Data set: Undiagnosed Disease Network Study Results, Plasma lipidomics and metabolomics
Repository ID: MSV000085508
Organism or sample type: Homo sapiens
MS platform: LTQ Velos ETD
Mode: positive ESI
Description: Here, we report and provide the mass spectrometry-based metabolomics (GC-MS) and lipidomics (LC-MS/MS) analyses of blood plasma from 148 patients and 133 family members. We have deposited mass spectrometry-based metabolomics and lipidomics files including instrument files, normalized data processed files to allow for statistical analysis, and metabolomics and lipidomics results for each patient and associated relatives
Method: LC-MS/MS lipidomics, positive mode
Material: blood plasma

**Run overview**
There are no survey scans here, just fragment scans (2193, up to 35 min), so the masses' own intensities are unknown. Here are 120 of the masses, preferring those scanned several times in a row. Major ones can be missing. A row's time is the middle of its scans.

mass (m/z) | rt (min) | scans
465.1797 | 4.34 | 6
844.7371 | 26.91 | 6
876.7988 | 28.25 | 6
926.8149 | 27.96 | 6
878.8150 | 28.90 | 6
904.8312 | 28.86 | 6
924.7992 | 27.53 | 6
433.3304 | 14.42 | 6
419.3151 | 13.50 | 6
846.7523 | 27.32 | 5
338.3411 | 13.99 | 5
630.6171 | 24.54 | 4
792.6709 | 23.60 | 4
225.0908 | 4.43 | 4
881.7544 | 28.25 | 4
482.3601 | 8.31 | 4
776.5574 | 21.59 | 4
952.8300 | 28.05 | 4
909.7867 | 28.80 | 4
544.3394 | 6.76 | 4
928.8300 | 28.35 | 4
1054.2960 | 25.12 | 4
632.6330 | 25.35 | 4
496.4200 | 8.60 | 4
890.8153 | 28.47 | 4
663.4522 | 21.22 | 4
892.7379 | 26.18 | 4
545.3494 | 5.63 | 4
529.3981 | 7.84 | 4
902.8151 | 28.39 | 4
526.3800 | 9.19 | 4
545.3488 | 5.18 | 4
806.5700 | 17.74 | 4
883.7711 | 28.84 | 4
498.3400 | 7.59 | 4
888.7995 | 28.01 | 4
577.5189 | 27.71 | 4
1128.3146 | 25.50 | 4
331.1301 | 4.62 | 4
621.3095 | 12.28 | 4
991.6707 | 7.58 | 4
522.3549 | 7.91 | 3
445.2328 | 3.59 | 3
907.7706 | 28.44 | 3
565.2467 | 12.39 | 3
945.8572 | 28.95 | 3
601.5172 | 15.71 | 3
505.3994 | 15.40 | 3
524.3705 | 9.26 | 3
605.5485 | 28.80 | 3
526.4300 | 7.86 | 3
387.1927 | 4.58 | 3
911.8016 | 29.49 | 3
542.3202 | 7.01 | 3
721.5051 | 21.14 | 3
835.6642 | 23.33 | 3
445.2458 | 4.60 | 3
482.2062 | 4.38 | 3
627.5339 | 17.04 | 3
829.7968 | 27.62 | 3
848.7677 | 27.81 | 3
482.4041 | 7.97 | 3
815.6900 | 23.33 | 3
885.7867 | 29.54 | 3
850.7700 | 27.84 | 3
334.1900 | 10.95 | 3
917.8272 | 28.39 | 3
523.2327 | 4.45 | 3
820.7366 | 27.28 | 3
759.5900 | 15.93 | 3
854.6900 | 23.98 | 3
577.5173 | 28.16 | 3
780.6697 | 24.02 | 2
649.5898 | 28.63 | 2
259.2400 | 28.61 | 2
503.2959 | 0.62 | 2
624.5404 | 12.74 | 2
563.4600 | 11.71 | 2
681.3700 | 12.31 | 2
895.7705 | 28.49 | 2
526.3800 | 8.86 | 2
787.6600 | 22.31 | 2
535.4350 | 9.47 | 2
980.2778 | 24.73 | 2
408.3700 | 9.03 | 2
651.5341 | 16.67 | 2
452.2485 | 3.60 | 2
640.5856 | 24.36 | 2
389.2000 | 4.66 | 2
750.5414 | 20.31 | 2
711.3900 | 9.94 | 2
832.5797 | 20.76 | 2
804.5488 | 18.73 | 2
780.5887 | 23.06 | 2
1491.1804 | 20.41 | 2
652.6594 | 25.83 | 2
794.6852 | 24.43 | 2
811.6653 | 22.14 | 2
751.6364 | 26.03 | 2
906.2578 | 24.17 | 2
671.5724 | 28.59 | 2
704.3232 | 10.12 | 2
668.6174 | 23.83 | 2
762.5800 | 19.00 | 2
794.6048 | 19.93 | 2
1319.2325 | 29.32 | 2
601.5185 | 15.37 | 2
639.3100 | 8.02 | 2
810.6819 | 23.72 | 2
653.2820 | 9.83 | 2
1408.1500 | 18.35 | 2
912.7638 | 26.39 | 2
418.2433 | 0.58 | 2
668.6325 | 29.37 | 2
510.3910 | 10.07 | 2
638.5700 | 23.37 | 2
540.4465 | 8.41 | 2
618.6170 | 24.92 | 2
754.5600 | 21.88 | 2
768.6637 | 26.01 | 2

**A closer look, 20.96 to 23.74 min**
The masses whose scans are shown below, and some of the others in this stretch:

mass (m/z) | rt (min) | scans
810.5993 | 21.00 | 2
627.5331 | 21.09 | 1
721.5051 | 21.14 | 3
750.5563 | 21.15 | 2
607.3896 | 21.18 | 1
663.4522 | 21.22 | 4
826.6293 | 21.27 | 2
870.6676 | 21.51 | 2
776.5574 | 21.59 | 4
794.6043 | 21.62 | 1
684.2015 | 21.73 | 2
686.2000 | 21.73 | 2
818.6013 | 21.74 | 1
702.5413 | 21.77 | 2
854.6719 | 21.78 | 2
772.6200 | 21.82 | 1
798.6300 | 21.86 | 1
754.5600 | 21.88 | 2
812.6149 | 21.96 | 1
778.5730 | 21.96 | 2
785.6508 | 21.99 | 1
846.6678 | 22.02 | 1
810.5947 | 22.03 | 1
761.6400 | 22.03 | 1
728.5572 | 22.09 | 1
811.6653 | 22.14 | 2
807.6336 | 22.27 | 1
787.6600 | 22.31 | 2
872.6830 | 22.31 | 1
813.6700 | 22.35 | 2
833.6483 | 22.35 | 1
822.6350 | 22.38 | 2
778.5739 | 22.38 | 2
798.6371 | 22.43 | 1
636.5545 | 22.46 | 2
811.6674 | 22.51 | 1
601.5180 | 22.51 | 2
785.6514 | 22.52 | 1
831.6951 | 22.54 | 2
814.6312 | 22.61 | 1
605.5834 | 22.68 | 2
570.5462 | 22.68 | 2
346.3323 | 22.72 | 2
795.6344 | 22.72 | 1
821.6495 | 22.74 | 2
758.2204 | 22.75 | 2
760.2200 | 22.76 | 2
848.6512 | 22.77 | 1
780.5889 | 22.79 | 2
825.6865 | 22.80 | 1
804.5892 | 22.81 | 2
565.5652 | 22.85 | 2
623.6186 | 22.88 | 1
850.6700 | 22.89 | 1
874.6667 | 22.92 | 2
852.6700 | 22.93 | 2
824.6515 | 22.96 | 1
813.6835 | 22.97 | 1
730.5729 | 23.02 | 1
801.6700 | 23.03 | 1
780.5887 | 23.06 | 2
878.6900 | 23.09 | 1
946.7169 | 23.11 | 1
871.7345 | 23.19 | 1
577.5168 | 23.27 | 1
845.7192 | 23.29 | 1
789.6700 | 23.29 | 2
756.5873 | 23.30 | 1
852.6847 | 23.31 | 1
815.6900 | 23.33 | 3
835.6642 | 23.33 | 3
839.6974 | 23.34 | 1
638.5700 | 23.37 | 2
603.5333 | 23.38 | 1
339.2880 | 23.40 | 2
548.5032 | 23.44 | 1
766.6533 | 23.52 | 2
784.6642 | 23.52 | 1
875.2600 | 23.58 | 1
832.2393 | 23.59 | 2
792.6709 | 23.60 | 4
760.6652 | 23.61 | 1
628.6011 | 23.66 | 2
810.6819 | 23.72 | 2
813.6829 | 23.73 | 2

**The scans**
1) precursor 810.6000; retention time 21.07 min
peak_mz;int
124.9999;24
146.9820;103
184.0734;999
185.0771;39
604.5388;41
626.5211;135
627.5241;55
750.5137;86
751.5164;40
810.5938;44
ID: Likely formula C46H84NO8P ([M+H]+, ion C46H85NO8P+). (p = 0.99). Class: Glycerophospholipids.
Annotated peaks: 810.5938 = precursor; 184.0734 = C5H15NO4P+

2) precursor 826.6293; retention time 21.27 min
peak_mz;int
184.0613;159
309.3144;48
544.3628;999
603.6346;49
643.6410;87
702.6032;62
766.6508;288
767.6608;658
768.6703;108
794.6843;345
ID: Ion formula C47H89NO8P+; adduct and structure open. This scan alone may not settle the call. Some main peaks are unassigned, so the spectrum may be mixed.

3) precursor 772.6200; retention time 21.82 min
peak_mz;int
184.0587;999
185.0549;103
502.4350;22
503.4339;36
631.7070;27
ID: Tentative composition C44H87NO7P+. This scan alone may not settle the call.

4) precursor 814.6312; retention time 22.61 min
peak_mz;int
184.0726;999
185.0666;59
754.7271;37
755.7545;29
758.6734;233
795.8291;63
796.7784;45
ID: PC 38:2, C46H88NO8P, [M+H]+; phosphatidylcholine by its class-specific fragments. Sum composition; the individual chains are not resolved.
Annotated peaks: 184.0726 = C5H15NO4P+

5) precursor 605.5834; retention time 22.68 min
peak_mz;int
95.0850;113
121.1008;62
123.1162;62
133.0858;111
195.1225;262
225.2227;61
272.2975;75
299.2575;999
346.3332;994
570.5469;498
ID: Likely inorganic or metal-containing ion. This scan alone may not settle the call. (p = 0.78)

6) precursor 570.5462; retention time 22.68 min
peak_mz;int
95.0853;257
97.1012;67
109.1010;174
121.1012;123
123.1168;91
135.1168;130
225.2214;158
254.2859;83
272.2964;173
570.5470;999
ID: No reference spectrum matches. No confident formula. Fragments with one fitting formula: 135.1168 C10H15+, 123.1168 C9H15+, 121.1012 C9H13+, 109.1010 C8H13+, 97.1012 C7H13+, 95.0853 C7H11+.

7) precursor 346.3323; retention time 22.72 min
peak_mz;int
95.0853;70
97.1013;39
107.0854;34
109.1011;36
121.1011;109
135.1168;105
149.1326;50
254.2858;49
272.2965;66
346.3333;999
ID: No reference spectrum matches. No confident formula. Fragments with one fitting formula: 135.1168 C10H15+, 121.1011 C9H13+, 109.1011 C8H13+, 107.0854 C8H11+, 97.1013 C7H13+, 95.0853 C7H11+.

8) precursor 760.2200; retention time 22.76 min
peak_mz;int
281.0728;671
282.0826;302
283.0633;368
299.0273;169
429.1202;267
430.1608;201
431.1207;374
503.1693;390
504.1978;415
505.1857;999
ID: Likely siloxane background ion. This scan alone may not settle the call. (p = 0.93)

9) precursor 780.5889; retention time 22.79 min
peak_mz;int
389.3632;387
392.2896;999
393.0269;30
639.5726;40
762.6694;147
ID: Ion formula C45H83NO7P+; adduct and structure open. This scan alone may not settle the call.

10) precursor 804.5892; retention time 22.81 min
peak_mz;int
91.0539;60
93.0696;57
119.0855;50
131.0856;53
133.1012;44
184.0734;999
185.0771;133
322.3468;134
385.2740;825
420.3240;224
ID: Ion formula C47H83NO7P+; adduct and structure open. (p = 1.00). Class: Glycerophospholipids.
Annotated peaks: 420.3240 = C22H47NO4P+; 385.2740 = C25H37O3+; 322.3468 = C22H44N+; 184.0734 = C5H15NO4P+; 133.1012 = C10H13+; 131.0856 = C10H11+; 119.0855 = C9H11+; 93.0696 = C7H9+; 91.0539 = C7H7+

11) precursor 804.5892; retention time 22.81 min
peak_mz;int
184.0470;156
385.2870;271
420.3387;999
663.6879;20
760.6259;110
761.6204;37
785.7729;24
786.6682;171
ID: Ion formula C47H83NO7P+; adduct and structure open. (p = 0.98). Class: Glycerophospholipids. This scan alone may not settle the call.
Annotated peaks: 385.2870 = C22H42O3P+

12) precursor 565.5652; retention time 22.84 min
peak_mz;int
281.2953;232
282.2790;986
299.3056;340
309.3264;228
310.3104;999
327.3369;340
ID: Likely N-[2-(hexadecanoylamino)ethyl]octadecanamide, CCCCCCCCCCCCCCCCCC(=O)NCCNC(=O)CCCCCCCCCCCCCCC or a close isomer (C36H72N2O2, [M+H]+). (p = 0.73). Class: Fatty Acyls.
Annotated peaks: 327.3369 = C20H43N2O+; 310.3104 = C20H40NO+; 309.3264 = C20H41N2+; 299.3056 = C18H39N2O+; 282.2790 = C18H36NO+; 281.2953 = C18H37N2+

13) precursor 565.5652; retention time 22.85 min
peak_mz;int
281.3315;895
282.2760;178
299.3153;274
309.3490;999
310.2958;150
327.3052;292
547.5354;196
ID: Ion formula C36H73N2O2+; adduct and structure open. This scan alone may not settle the call.

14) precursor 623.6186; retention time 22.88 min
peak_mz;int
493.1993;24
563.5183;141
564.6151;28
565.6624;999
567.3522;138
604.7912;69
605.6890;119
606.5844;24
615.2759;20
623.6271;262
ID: Likely inorganic or metal-containing ion. This scan alone may not settle the call. (p = 0.78)

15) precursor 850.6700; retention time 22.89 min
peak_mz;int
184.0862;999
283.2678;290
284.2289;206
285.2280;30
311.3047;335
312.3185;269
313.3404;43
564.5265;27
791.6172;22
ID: Tentative composition C50H93NO7P+. This scan alone may not settle the call.

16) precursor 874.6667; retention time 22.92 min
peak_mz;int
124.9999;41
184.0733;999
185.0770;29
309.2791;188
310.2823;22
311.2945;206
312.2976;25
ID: Tentative composition C50H94NNaO7P+. Another ion of the same compound would help confirm this. (p = 0.80).
Annotated peaks: 311.2945 = C20H39O2+; 309.2791 = C20H37O2+

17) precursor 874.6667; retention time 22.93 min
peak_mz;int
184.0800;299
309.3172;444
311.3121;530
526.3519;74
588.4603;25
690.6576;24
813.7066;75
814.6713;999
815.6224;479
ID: Tentative composition C52H93NO7P+. This scan alone may not settle the call.

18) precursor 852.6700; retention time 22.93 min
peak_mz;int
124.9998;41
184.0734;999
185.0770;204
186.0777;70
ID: Tentatively the lipid PC O-42:5 (C50H92NO7P, [M+H]+). The selected precursor is its M+2 isotope peak. (p = 0.64)

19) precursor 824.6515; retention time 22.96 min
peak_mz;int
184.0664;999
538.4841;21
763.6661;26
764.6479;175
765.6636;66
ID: Tentative composition C48H91NO7P+. This scan alone may not settle the call.

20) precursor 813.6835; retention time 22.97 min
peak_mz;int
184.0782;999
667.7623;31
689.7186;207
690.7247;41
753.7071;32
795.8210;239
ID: Tentative composition C47H94N2O6P+. This scan alone may not settle the call. Some main peaks are unassigned, so the spectrum may be mixed.

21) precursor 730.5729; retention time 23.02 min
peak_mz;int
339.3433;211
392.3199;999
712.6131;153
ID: Ion formula C41H81NO7P+; adduct and structure open. (p = 0.97) Class: Glycerophospholipids. This scan alone may not settle the call.

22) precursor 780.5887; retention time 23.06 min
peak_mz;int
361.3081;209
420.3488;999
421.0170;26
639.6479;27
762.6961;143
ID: Tentative composition C45H83NO7P+. This scan alone may not settle the call.

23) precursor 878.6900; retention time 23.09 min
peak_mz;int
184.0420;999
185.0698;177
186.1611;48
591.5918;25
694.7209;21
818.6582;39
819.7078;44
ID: Tentative composition C52H95NO7P+. The selected precursor is its M+2 isotope peak.

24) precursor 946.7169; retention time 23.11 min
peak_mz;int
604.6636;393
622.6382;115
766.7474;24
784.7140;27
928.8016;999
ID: Tentative composition C52H100NO13+. This scan alone may not settle the call. Some main peaks are unassigned, so the spectrum may be mixed.

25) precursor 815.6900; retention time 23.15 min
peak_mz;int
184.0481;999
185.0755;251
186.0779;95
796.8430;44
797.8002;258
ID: Tentative composition C47H94N2O6P+. The selected precursor is its M+2 isotope peak.

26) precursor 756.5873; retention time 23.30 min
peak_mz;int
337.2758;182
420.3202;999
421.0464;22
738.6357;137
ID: Ion formula C43H83NO7P+; adduct and structure open.

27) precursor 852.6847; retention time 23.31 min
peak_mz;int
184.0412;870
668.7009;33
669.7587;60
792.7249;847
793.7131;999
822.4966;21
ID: Tentative composition C50H95NO7P+. This scan alone may not settle the call. Some main peaks are unassigned, so the spectrum may be mixed.

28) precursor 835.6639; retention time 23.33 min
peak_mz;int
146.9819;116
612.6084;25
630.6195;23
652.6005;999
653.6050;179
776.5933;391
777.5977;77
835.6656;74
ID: Likely formula C47H93N2O6P ([M+Na]+, ion C47H93N2NaO6P+). (p = 0.96). Class: Sphingolipids.
Annotated peaks: 835.6656 = precursor; 776.5933 = C44H84NNaO6P+ loss of C3H9N; 146.9819 = C2H5NaO4P+

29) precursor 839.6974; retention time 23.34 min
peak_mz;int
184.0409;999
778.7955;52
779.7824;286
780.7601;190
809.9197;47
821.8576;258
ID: Tentative composition C49H96N2O6P+. This scan alone may not settle the call.

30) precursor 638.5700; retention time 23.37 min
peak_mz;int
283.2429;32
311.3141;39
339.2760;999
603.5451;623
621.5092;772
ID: Tentative composition C39H76NO5+. Some main peaks are unassigned, so the spectrum may be mixed.

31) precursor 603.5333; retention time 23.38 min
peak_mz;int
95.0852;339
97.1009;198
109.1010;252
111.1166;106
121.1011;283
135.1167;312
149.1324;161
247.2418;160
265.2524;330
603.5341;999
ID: Ion formula C39H71O4+; adduct and structure open. (p = 1.00). Class: Glycerolipids.
Annotated peaks: 603.5341 = precursor; 265.2524 = C18H33O+; 247.2418 = C18H31+; 149.1324 = C11H17+; 135.1167 = C10H15+; 121.1011 = C9H13+; 111.1166 = C8H15+; 109.1010 = C8H13+; 97.1009 = C7H13+; 95.0852 = C7H11+

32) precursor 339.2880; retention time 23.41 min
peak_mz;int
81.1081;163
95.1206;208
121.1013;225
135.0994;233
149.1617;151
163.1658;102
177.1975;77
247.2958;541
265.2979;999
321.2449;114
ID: Ion formula C21H39O3+; adduct and structure open. This scan alone may not settle the call.

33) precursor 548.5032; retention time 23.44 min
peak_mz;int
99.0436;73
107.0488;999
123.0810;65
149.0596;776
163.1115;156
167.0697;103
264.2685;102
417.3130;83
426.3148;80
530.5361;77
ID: Likely Irganox 1076, CCCCCCCCCCCCCCCCCCOC(=O)CCc1cc(C(C)(C)C)c(O)c(C(C)(C)C)c1 or a close isomer (C35H62O3, [M+NH4]+). (p = 0.75). Class: Fatty Acyls.
Annotated peaks: 264.2685 = C18H34N+; 167.0697 = C9H11O3+; 163.1115 = C11H15O+; 149.0596 = C9H9O2+; 123.0810 = C8H11O+; 107.0488 = C7H7O+; 99.0436 = C5H7O2+
Ranked candidates for C35H62O3 [M+NH4]+: Irganox 1076, CCCCCCCCCCCCCCCCCCOC(=O)CCc1cc(C(C)(C)C)c(O)c(C(C)(C)C)c1, p=0.38; docosyl 3-(3-tert-butyl-4-hydroxyphenyl)propanoate, CCCCCCCCCCCCCCCCCCCCCCOC(=O)CCc1ccc(O)c(C(C)(C)C)c1, p=0.13; hexacosyl 3-(4-hydroxyphenyl)propanoate, CCCCCCCCCCCCCCCCCCCCCCCCCCOC(=O)CCc1ccc(O)cc1, p=0.07; CCCCCCCCCCCCCCC(CCC)OC(=O)CCc1cc(C(C)(C)C)c(O)c(C(C)(C)C)c1, p=0.04; CCCCCCCCCCCC(CCCCCC)OC(=O)CCc1cc(C(C)(C)C)c(O)c(C(C)(C)C)c1, p=0.04; none of these, p=0.34

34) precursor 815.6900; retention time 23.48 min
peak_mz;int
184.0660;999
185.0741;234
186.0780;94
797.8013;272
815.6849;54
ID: Tentative composition C47H94N2O6P+. The selected precursor is its M+2 isotope peak.

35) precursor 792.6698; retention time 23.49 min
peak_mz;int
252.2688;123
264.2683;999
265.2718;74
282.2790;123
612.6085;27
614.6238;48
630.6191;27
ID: Probably HexCer 42:2;O2, C48H91NO8, as [M+H-H2O]+. (p = 0.82).
Annotated peaks: 614.6238 = C42H80NO+ loss of C6H10O6; 282.2790 = C18H36NO+; 264.2683 = C18H34N+; 252.2688 = C17H34N+

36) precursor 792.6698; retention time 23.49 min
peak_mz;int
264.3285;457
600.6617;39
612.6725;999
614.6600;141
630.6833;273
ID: Ion formula C48H90NO7+; adduct and structure open. This scan alone may not settle the call.

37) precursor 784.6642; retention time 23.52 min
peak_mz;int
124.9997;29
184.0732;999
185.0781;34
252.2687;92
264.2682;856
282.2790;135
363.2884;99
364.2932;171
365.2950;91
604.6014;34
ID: [M+H]+ of HexCer 18:1;O2/22:0, C46H89NO8 (rule-based lipid annotation). Double-bond positions are not determined.
Annotated peaks: 363.2884 = C23H39O3+; 282.2790 = C18H36NO+; 264.2682 = C18H34N+; 252.2687 = C17H34N+

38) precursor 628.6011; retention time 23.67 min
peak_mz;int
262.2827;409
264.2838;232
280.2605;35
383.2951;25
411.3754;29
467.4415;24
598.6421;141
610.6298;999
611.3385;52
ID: Ion formula C42H78NO2+; adduct and structure open. This scan alone may not settle the call. Some main peaks are unassigned, so the spectrum may be mixed.

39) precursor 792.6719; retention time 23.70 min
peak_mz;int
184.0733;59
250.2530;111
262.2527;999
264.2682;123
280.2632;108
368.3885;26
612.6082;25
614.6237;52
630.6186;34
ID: Tentatively the lipid HexCer 42:2;O2 (C48H91NO8, [M+H-H2O]+). (p = 0.61).
Annotated peaks: 614.6237 = C42H80NO+ loss of C6H10O6; 280.2632 = C18H34NO+; 264.2682 = C18H34N+; 262.2527 = C18H32N+; 250.2530 = C17H32N+

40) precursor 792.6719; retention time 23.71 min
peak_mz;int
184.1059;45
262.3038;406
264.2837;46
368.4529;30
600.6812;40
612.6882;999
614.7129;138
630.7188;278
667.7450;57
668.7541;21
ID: Ion formula C48H90NO7+; adduct and structure open. This scan alone may not settle the call. Some main peaks are unassigned, so the spectrum may be mixed.

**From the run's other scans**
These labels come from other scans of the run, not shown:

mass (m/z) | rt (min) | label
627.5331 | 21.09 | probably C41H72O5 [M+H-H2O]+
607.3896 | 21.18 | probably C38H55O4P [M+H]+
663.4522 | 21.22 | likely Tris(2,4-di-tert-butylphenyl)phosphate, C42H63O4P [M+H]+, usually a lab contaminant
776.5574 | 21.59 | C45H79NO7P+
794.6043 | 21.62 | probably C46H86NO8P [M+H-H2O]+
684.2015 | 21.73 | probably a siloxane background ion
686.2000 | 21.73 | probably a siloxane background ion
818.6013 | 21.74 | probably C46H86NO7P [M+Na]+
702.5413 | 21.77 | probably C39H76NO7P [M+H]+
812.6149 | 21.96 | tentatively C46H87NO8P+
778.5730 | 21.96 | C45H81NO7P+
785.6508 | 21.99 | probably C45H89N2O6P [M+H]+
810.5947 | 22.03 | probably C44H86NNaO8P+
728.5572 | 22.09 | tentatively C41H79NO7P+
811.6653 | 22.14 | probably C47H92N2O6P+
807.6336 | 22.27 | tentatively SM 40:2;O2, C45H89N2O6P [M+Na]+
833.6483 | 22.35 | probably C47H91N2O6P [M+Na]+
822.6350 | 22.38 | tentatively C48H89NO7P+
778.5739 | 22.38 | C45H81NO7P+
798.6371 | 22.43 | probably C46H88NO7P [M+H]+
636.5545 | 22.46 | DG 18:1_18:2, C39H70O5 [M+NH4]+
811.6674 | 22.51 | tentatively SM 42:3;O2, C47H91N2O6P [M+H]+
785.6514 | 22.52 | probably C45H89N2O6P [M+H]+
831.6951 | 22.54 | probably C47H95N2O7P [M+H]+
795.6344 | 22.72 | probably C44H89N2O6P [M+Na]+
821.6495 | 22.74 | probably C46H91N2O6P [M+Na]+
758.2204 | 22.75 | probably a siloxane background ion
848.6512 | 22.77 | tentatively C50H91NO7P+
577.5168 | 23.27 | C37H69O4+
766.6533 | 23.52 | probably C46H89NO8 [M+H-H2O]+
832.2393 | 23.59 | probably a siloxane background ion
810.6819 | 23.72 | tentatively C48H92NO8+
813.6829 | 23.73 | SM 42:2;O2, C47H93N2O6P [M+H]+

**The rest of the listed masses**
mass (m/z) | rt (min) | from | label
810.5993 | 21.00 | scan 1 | probably C46H84NO8P [M+H]+
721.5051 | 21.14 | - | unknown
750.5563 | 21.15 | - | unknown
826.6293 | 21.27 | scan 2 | probably C47H89NO8P+ (the spectrum may be mixed)
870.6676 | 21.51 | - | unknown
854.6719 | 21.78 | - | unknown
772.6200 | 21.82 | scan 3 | tentatively C44H87NO7P+
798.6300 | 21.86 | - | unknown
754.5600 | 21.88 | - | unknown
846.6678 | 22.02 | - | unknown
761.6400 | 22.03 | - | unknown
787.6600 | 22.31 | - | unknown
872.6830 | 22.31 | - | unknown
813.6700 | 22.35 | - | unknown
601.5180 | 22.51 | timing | probably [M+H-H2O]+ of the molecule that gives 636.5545 (DG 18:1_18:2)
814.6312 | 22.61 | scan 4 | PC 38:2, C46H88NO8P [M+H]+
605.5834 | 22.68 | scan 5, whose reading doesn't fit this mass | unknown
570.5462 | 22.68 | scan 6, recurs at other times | unknown (perhaps background, or a peak's tail)
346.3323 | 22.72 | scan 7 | unknown
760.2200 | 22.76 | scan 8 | probably a siloxane background ion
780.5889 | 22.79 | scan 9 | probably C45H83NO7P+
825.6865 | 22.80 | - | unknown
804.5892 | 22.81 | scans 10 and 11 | C47H83NO7P+
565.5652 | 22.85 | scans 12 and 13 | likely N-[2-(hexadecanoylamino)ethyl]octadecanamide or an isomer, C36H72N2O2 [M+H]+, usually a lab contaminant
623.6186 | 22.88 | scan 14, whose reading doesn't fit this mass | unknown
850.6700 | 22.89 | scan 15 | tentatively C50H93NO7P+
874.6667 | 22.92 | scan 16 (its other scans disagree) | tentatively C50H94NNaO7P+
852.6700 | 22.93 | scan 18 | perhaps an isotope peak of C50H93NO7P+
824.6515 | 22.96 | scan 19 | tentatively C48H91NO7P+
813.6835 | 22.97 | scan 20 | tentatively C47H94N2O6P+ (the spectrum may be mixed)
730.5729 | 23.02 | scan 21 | probably C41H81NO7P+
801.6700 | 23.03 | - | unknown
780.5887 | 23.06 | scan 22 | tentatively C45H83NO7P+
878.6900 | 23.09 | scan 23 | perhaps an isotope peak of C52H95NO7P+
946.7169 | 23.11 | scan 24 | tentatively C52H100NO13+ (the spectrum may be mixed)
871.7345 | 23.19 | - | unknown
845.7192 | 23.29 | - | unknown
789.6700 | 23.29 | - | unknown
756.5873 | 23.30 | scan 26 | probably C43H83NO7P+
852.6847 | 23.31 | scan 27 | tentatively C50H95NO7P+ (the spectrum may be mixed)
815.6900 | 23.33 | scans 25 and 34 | perhaps an isotope peak of C47H94N2O6P+
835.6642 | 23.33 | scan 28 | probably C47H93N2O6P [M+Na]+
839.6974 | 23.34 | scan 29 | tentatively C49H96N2O6P+
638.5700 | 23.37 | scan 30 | tentatively C39H76NO5+ (the spectrum may be mixed)
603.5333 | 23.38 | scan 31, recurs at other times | C39H71O4+ (perhaps background, or a peak's tail)
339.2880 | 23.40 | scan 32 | probably C21H39O3+
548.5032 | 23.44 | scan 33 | likely Irganox 1076 or an isomer, C35H62O3 [M+NH4]+, usually a lab contaminant
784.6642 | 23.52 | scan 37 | HexCer 18:1;O2/22:0, C46H89NO8 [M+H]+
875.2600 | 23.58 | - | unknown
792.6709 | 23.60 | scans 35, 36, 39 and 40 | likely HexCer 42:2;O2, C48H91NO8 [M+H-H2O]+
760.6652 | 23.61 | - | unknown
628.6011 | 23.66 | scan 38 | probably C42H78NO2+ (the spectrum may be mixed)

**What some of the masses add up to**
- At 22.46 min, 2 masses probably come from one molecule, DG 18:1_18:2 (C39H70O5): 636.5545 [M+NH4]+ and 601.5180 [M+H-H2O]+.